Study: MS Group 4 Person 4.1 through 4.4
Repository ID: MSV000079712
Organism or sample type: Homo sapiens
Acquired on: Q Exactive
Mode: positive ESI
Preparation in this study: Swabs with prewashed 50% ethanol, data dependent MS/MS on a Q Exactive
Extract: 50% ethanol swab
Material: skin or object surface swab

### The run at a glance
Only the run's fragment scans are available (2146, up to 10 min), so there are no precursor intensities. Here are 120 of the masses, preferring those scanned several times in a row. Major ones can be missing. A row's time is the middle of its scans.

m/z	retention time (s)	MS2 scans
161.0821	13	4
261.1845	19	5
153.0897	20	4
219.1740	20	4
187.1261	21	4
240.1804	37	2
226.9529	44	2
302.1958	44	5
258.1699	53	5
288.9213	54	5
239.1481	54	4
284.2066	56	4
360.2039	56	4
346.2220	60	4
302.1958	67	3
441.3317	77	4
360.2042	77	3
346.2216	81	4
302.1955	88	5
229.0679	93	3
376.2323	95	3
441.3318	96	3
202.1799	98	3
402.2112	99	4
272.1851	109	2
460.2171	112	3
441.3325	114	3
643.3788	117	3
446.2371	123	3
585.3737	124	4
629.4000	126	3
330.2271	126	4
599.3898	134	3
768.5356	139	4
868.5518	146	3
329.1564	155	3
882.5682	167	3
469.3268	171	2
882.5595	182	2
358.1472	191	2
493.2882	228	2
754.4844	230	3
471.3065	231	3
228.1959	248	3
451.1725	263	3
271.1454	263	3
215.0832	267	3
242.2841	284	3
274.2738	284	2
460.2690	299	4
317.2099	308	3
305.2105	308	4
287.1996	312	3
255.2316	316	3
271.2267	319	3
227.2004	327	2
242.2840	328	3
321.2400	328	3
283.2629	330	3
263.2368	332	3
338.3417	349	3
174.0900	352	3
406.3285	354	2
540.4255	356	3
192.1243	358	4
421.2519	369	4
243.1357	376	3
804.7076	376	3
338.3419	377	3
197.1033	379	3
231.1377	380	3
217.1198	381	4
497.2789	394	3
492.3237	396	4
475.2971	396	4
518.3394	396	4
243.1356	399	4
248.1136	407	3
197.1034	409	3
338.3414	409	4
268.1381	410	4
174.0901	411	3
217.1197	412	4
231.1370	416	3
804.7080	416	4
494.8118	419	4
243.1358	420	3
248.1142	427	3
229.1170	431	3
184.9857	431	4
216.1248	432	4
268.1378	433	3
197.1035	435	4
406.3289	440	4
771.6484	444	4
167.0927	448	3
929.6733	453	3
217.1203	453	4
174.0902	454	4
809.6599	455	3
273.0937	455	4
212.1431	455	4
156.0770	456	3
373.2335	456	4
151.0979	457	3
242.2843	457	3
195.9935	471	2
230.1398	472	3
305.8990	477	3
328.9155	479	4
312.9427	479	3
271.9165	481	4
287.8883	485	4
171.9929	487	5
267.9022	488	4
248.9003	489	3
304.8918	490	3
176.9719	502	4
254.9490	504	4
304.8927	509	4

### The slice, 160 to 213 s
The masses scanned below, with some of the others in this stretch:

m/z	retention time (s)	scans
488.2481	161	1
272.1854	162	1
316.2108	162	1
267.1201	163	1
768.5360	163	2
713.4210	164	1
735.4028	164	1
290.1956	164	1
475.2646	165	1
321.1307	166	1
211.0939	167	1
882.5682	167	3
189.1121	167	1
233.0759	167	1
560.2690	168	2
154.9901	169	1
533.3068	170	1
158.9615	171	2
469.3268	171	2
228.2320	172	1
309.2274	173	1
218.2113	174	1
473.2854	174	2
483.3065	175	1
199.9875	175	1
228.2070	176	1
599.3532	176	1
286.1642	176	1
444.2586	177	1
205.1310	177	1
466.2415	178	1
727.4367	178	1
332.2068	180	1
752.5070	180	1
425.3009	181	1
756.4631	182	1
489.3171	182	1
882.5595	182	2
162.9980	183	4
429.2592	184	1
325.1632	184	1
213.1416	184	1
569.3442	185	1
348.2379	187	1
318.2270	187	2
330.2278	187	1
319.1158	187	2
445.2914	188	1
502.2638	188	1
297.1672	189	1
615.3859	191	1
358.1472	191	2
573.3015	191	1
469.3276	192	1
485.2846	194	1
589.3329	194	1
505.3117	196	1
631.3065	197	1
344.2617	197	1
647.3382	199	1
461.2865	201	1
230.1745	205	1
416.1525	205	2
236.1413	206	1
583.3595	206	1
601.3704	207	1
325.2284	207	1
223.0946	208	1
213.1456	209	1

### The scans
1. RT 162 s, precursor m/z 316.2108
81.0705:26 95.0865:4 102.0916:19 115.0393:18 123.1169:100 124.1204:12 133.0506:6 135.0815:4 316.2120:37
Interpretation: Ion C16H30NO5+, likely [M+H]+ of C16H29NO5; structure open. (p = 0.88). Class: Fatty Acyls.
Structure candidates for C16H29NO5 [M+H]+, most likely first: COC(=O)CCC(=O)OC1CC(C)(C)N(CCO)C(C)(C)C1 (in silico): 0.16; COC(=O)CCC(=O)OCCN1C(C)(C)CC(O)CC1(C)C: 0.06; something else: 0.78
Peaks: m/z 316.2120 precursor; m/z 133.0506 C5H9O4+ (C11H21NO lost); m/z 115.0393 C5H7O3+; m/z 102.0916 C5H12NO+; m/z 81.0705 C6H9+

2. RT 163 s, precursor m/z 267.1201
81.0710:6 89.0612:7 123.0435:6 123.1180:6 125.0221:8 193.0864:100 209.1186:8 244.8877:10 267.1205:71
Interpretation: Ion C12H20NaO5+, likely [M+Na]+ of C12H20O5; structure open. A better scan would help confirm this. (p = 0.72).
Peaks: m/z 267.1205 precursor; m/z 209.1186 C12H17O3+; m/z 193.0864 C11H13O3+; m/z 125.0221 C4H6NaO3+ (C8H14O2 lost); m/z 123.0435 C7H7O2+; m/z 81.0710 C6H9+ (C6H11NaO5 lost)

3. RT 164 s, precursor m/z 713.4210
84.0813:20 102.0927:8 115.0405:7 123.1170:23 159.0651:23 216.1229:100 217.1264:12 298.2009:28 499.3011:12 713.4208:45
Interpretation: Ion formula probably C36H61N2O12+. (p = 0.67).
Peaks: m/z 713.4208 precursor; m/z 499.3011 C25H43N2O8+; m/z 298.2009 C16H28NO4+; m/z 216.1229 C10H18NO4+; m/z 159.0651 C7H11O4+; m/z 84.0813 C5H10N+

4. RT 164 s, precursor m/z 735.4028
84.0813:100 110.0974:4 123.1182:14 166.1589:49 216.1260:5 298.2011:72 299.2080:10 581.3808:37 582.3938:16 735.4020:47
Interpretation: Small ions: 166.1589 C11H20N+, 84.0813 C5H10N+.

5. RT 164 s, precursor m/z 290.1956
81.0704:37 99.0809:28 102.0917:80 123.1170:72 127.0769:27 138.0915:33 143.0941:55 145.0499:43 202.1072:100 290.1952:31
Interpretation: Ion formula probably C14H28NO5+. This ion alone may not settle the call. (p = 0.71).
Peaks: m/z 290.1952 precursor; m/z 202.1072 C9H16NO4+ (C5H12O lost); m/z 145.0499 C6H9O4+ (C8H19NO lost); m/z 138.0915 C8H12NO+; m/z 102.0917 C5H12NO+ (C9H16O4 lost); m/z 99.0809 C6H11O+ (C8H17NO4 lost); m/z 81.0704 C6H9+

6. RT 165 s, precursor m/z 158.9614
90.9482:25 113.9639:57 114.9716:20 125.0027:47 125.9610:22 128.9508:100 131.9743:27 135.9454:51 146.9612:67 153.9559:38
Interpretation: Reads as salt cluster ion. (p = 0.80)

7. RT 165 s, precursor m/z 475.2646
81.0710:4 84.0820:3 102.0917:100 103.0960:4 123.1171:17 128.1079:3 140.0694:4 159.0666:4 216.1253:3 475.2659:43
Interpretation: Small ions: 102.0917 C5H12NO+.

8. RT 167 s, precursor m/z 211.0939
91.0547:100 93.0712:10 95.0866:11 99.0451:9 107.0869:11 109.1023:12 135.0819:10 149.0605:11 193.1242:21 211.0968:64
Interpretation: Ion C11H15O4+, likely [M+H]+ of C11H14O4; structure open. (p = 0.71).
Peaks: m/z 211.0968 precursor; m/z 149.0605 C9H9O2+ (C2H6O2 lost); m/z 109.1023 C8H13+ (C3H2O4 lost); m/z 99.0451 C5H7O2+ (C6H8O2 lost); m/z 95.0866 C7H11+ (C4H4O4 lost); m/z 91.0547 C7H7+ (C4H8O4 lost)

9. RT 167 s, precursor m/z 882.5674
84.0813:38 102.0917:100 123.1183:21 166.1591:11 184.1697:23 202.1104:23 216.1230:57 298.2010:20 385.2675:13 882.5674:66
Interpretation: Small ions: 166.1591 C11H20N+, 102.0917 C5H12NO+, 84.0813 C5H10N+.

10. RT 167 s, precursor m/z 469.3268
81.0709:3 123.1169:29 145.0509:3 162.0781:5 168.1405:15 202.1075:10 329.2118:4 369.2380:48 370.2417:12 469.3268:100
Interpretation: Small ions: 145.0509 C7H5N4+.

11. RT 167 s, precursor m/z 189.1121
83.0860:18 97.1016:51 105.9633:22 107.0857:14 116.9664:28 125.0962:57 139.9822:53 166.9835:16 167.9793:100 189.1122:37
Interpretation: Ion formula probably C9H17O4+. Much of the strong signal is not assigned to this ion.

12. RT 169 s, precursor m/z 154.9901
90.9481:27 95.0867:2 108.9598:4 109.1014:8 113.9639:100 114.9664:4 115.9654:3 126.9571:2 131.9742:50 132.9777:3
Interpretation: Reads as iron adduct ion (FeC4H7N2O+). (p = 0.92)

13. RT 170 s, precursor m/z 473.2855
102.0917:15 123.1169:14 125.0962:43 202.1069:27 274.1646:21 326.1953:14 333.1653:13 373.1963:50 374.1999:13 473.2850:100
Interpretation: Formula candidates: C23H41N2O8+ 0.42. Small ions: 125.0962 C8H13O+, 102.0917 C5H12NO+.

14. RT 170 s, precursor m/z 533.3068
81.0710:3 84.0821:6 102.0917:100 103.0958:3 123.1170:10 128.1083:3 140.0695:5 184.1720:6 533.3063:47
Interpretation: Small ions: 102.0917 C5H12NO+.

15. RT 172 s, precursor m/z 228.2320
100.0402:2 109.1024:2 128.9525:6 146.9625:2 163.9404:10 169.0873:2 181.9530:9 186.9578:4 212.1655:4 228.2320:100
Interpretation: Reads as inorganic or metal-containing ion. A better scan would help confirm this. (p = 0.78)

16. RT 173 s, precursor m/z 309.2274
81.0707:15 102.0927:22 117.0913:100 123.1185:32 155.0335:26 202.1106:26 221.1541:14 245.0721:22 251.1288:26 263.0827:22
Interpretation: Ion formula probably C15H33O6+. The call may need more than this one scan.

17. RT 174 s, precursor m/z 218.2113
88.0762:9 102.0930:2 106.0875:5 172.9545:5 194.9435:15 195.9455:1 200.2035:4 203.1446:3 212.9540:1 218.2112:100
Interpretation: The ion is C12H28NO2+.

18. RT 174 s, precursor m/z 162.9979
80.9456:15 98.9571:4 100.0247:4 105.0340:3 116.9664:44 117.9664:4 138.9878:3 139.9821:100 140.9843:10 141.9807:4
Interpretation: Reads as inorganic or metal-containing ion. (p = 0.80)

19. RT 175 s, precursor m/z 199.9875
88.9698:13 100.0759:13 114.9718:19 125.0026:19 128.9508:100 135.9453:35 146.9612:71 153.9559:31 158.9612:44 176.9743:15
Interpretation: Reads as inorganic or metal-containing ion. (p = 0.80)

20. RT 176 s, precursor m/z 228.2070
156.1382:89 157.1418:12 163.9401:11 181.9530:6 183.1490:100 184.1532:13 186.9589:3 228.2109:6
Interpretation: Ion formula probably C12H26N3O+. The call may need more than this one scan. (p = 0.71).
Peaks: m/z 183.1490 C10H19N2O+ (C2H7N lost); m/z 156.1382 C9H18NO+ (C3H8N2 lost)

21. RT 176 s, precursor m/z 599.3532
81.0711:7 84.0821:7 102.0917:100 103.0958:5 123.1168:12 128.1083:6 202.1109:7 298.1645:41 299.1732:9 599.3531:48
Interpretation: Small ions: 102.0917 C5H12NO+.

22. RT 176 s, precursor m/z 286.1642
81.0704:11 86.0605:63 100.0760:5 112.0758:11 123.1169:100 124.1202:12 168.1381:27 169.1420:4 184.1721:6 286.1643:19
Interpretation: Ion C14H24NO5+, likely [M+H]+ of C14H23NO5; structure open. (p = 0.98).
Structure candidates for C14H23NO5 [M+H]+, most likely first: CC1(C)CC(OC(=O)CCC(=O)O)CC(C)(C)N1C=O (in silico): 0.21; something else: 0.79
Peaks: m/z 286.1643 precursor; m/z 168.1381 C10H18NO+ (C4H6O4 lost); m/z 112.0758 C6H10NO+ (C8H14O4 lost); m/z 100.0760 C5H10NO+ (C9H14O4 lost); m/z 86.0605 C4H8NO+; m/z 81.0704 C6H9+

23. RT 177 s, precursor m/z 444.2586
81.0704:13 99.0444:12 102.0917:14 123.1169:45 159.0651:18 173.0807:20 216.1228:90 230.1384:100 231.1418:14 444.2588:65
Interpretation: Ion formula probably C22H38NO8+. (p = 0.69).
Structure candidates for C22H37NO8 [M+H]+, most likely first: CCOC(=O)CCC(=O)OCCN1C(C)(C)CC(OC(=O)CCC(=O)OC)CC1(C)C (in silico): 0.12; something else: 0.88
Peaks: m/z 444.2588 precursor; m/z 230.1384 C11H20NO4+; m/z 216.1228 C10H18NO4+; m/z 173.0807 C8H13O4+; m/z 159.0651 C7H11O4+; m/z 102.0917 C5H12NO+; m/z 99.0444 C5H7O2+; m/z 81.0704 C6H9+

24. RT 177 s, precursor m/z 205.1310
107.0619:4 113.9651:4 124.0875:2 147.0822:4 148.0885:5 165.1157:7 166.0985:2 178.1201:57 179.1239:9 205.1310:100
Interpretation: Ion formula probably C10H18N2NaO+. A better scan would help confirm this. (p = 0.83).
Peaks: m/z 205.1310 precursor; m/z 178.1201 C9H17NNaO+ (HCN lost); m/z 165.1157 C10H15NO+•

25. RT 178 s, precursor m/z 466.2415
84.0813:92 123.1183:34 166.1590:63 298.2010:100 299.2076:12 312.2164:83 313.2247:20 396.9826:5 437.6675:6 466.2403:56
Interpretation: Small ions: 166.1590 C11H20N+, 84.0813 C5H10N+.

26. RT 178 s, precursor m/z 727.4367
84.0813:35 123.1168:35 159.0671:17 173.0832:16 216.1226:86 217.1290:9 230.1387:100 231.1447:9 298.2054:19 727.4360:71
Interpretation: Small ions: 159.0671 C8H7N4+, 84.0813 C5H10N+.

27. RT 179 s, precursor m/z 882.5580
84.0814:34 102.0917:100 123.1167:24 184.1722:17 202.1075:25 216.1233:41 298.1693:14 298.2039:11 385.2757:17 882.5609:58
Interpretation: Small ions: 102.0917 C5H12NO+, 84.0814 C5H10N+.

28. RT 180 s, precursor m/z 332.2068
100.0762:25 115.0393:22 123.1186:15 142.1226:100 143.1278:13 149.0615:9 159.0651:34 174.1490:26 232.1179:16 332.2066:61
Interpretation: Ion formula probably C16H30NO6+. (p = 0.83).
Peaks: m/z 332.2066 precursor; m/z 232.1179 C10H18NO5+ (C6H12O lost); m/z 174.1490 C9H20NO2+ (C7H10O4 lost); m/z 159.0651 C7H11O4+ (C9H19NO2 lost); m/z 142.1226 C8H16NO+ (C8H14O5 lost); m/z 115.0393 C5H7O3+; m/z 100.0762 C5H10NO+

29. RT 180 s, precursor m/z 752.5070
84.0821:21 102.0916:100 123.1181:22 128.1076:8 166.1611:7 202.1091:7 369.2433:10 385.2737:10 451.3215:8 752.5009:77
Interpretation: Small ions: 128.1076 C7H14NO+, 102.0916 C5H12NO+.

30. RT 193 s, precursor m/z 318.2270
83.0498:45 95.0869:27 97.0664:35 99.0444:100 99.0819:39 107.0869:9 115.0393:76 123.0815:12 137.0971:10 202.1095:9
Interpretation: The ion is C16H32NO5+. (p = 0.94). Class: Carboxylic acids and derivatives. A better scan would help confirm this.
Peaks: m/z 137.0971 C9H13O+; m/z 123.0815 C8H11O+; m/z 115.0393 C5H7O3+; m/z 99.0444 C5H7O2+; m/z 83.0498 C5H7O+

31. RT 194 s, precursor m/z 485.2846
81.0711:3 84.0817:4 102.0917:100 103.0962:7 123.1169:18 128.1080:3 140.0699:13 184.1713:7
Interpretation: Small ions: 102.0917 C5H12NO+.

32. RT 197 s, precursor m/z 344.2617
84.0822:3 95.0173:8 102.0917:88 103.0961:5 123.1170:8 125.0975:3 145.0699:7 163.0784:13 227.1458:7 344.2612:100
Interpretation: Formula candidates: C19H38NO2S+ 0.08. Small ions: 102.0917 C5H12NO+.

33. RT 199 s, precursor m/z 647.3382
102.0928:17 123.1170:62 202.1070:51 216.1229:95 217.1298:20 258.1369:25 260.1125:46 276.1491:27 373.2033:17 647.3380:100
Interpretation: No annotation.

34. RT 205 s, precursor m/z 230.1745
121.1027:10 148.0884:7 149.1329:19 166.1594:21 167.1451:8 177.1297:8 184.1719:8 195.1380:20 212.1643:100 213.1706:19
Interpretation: Ion C12H24NO3+, likely [M+H]+ of C12H23NO3; structure open. (p = 0.96). Class: Fatty Acyls.
Structure candidates for C12H23NO3 [M+H]+, most likely first: 12-amino-12-oxododecanoic acid, NC(=O)CCCCCCCCCCC(=O)O (in silico): 0.21; something else: 0.79
Peaks: m/z 212.1643 C12H22NO2+ (H2O lost); m/z 195.1380 C12H19O2+ (H2O + NH3 lost); m/z 166.1594 C11H20N+ (CH2O2 + H2O lost); m/z 149.1329 C11H17+

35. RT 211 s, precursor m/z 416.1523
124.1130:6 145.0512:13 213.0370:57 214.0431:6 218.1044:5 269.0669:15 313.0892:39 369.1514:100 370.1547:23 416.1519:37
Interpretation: Small ions: 145.0512 C7H5N4+, 124.1130 C8H14N+.

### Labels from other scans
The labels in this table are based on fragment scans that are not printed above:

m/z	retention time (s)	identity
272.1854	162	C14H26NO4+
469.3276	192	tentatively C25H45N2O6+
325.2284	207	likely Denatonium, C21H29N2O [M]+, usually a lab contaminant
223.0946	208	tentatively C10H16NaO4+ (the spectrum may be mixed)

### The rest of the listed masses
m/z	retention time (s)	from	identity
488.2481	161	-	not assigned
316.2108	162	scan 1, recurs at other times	probably C16H29NO5 [M+H]+ (perhaps background, or a peak's tail)
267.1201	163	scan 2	probably C12H20O5 [M+Na]+
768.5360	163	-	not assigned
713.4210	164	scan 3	tentatively C36H61N2O12+
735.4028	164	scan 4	not assigned
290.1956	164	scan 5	tentatively C14H28NO5+
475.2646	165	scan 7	not assigned
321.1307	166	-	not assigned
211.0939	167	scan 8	probably C11H14O4 [M+H]+
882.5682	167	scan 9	not assigned
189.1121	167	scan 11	tentatively C9H17O4+ (the spectrum may be mixed)
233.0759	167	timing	probably [M+Na]+ of the molecule that gives 211.0939 (C11H14O4)
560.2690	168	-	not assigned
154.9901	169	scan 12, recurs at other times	probably an iron adduct ion (perhaps background, or a peak's tail)
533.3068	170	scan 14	not assigned
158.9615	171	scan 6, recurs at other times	probably a salt cluster ion (perhaps background, or a peak's tail)
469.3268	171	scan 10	not assigned
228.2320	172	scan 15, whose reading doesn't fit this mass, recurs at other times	not assigned (perhaps background, or a peak's tail)
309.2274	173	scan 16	tentatively C15H33O6+
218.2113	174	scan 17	probably C12H28NO2+
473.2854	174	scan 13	not assigned
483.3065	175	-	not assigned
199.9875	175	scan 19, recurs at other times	probably an inorganic or metal-containing ion (perhaps background, or a peak's tail)
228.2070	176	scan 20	tentatively C12H26N3O+
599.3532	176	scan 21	not assigned
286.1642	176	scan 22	probably C14H23NO5 [M+H]+
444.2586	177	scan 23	tentatively C22H38NO8+
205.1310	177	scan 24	tentatively C10H18N2NaO+
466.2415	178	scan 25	not assigned
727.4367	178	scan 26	not assigned
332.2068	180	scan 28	tentatively C16H30NO6+
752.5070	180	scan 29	not assigned
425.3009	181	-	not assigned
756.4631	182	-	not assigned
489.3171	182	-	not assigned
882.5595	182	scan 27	not assigned
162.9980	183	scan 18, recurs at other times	probably an inorganic or metal-containing ion (perhaps background, or a peak's tail)
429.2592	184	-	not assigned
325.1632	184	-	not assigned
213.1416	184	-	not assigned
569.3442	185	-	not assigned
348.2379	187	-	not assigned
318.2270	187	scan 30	probably C16H32NO5+
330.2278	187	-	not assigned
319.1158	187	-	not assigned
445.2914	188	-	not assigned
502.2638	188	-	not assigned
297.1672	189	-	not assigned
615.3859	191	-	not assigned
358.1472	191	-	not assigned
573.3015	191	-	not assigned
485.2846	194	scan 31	not assigned
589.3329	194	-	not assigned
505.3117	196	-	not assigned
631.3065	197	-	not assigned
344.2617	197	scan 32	not assigned
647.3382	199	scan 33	not assigned
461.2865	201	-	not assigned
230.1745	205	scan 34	probably C12H23NO3 [M+H]+
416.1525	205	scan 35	not assigned
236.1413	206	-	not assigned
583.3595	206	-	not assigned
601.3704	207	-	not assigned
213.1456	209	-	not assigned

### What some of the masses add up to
- At 167 s, 2 masses probably come from one molecule, C11H14O4: 211.0939 [M+H]+ and 233.0759 [M+Na]+.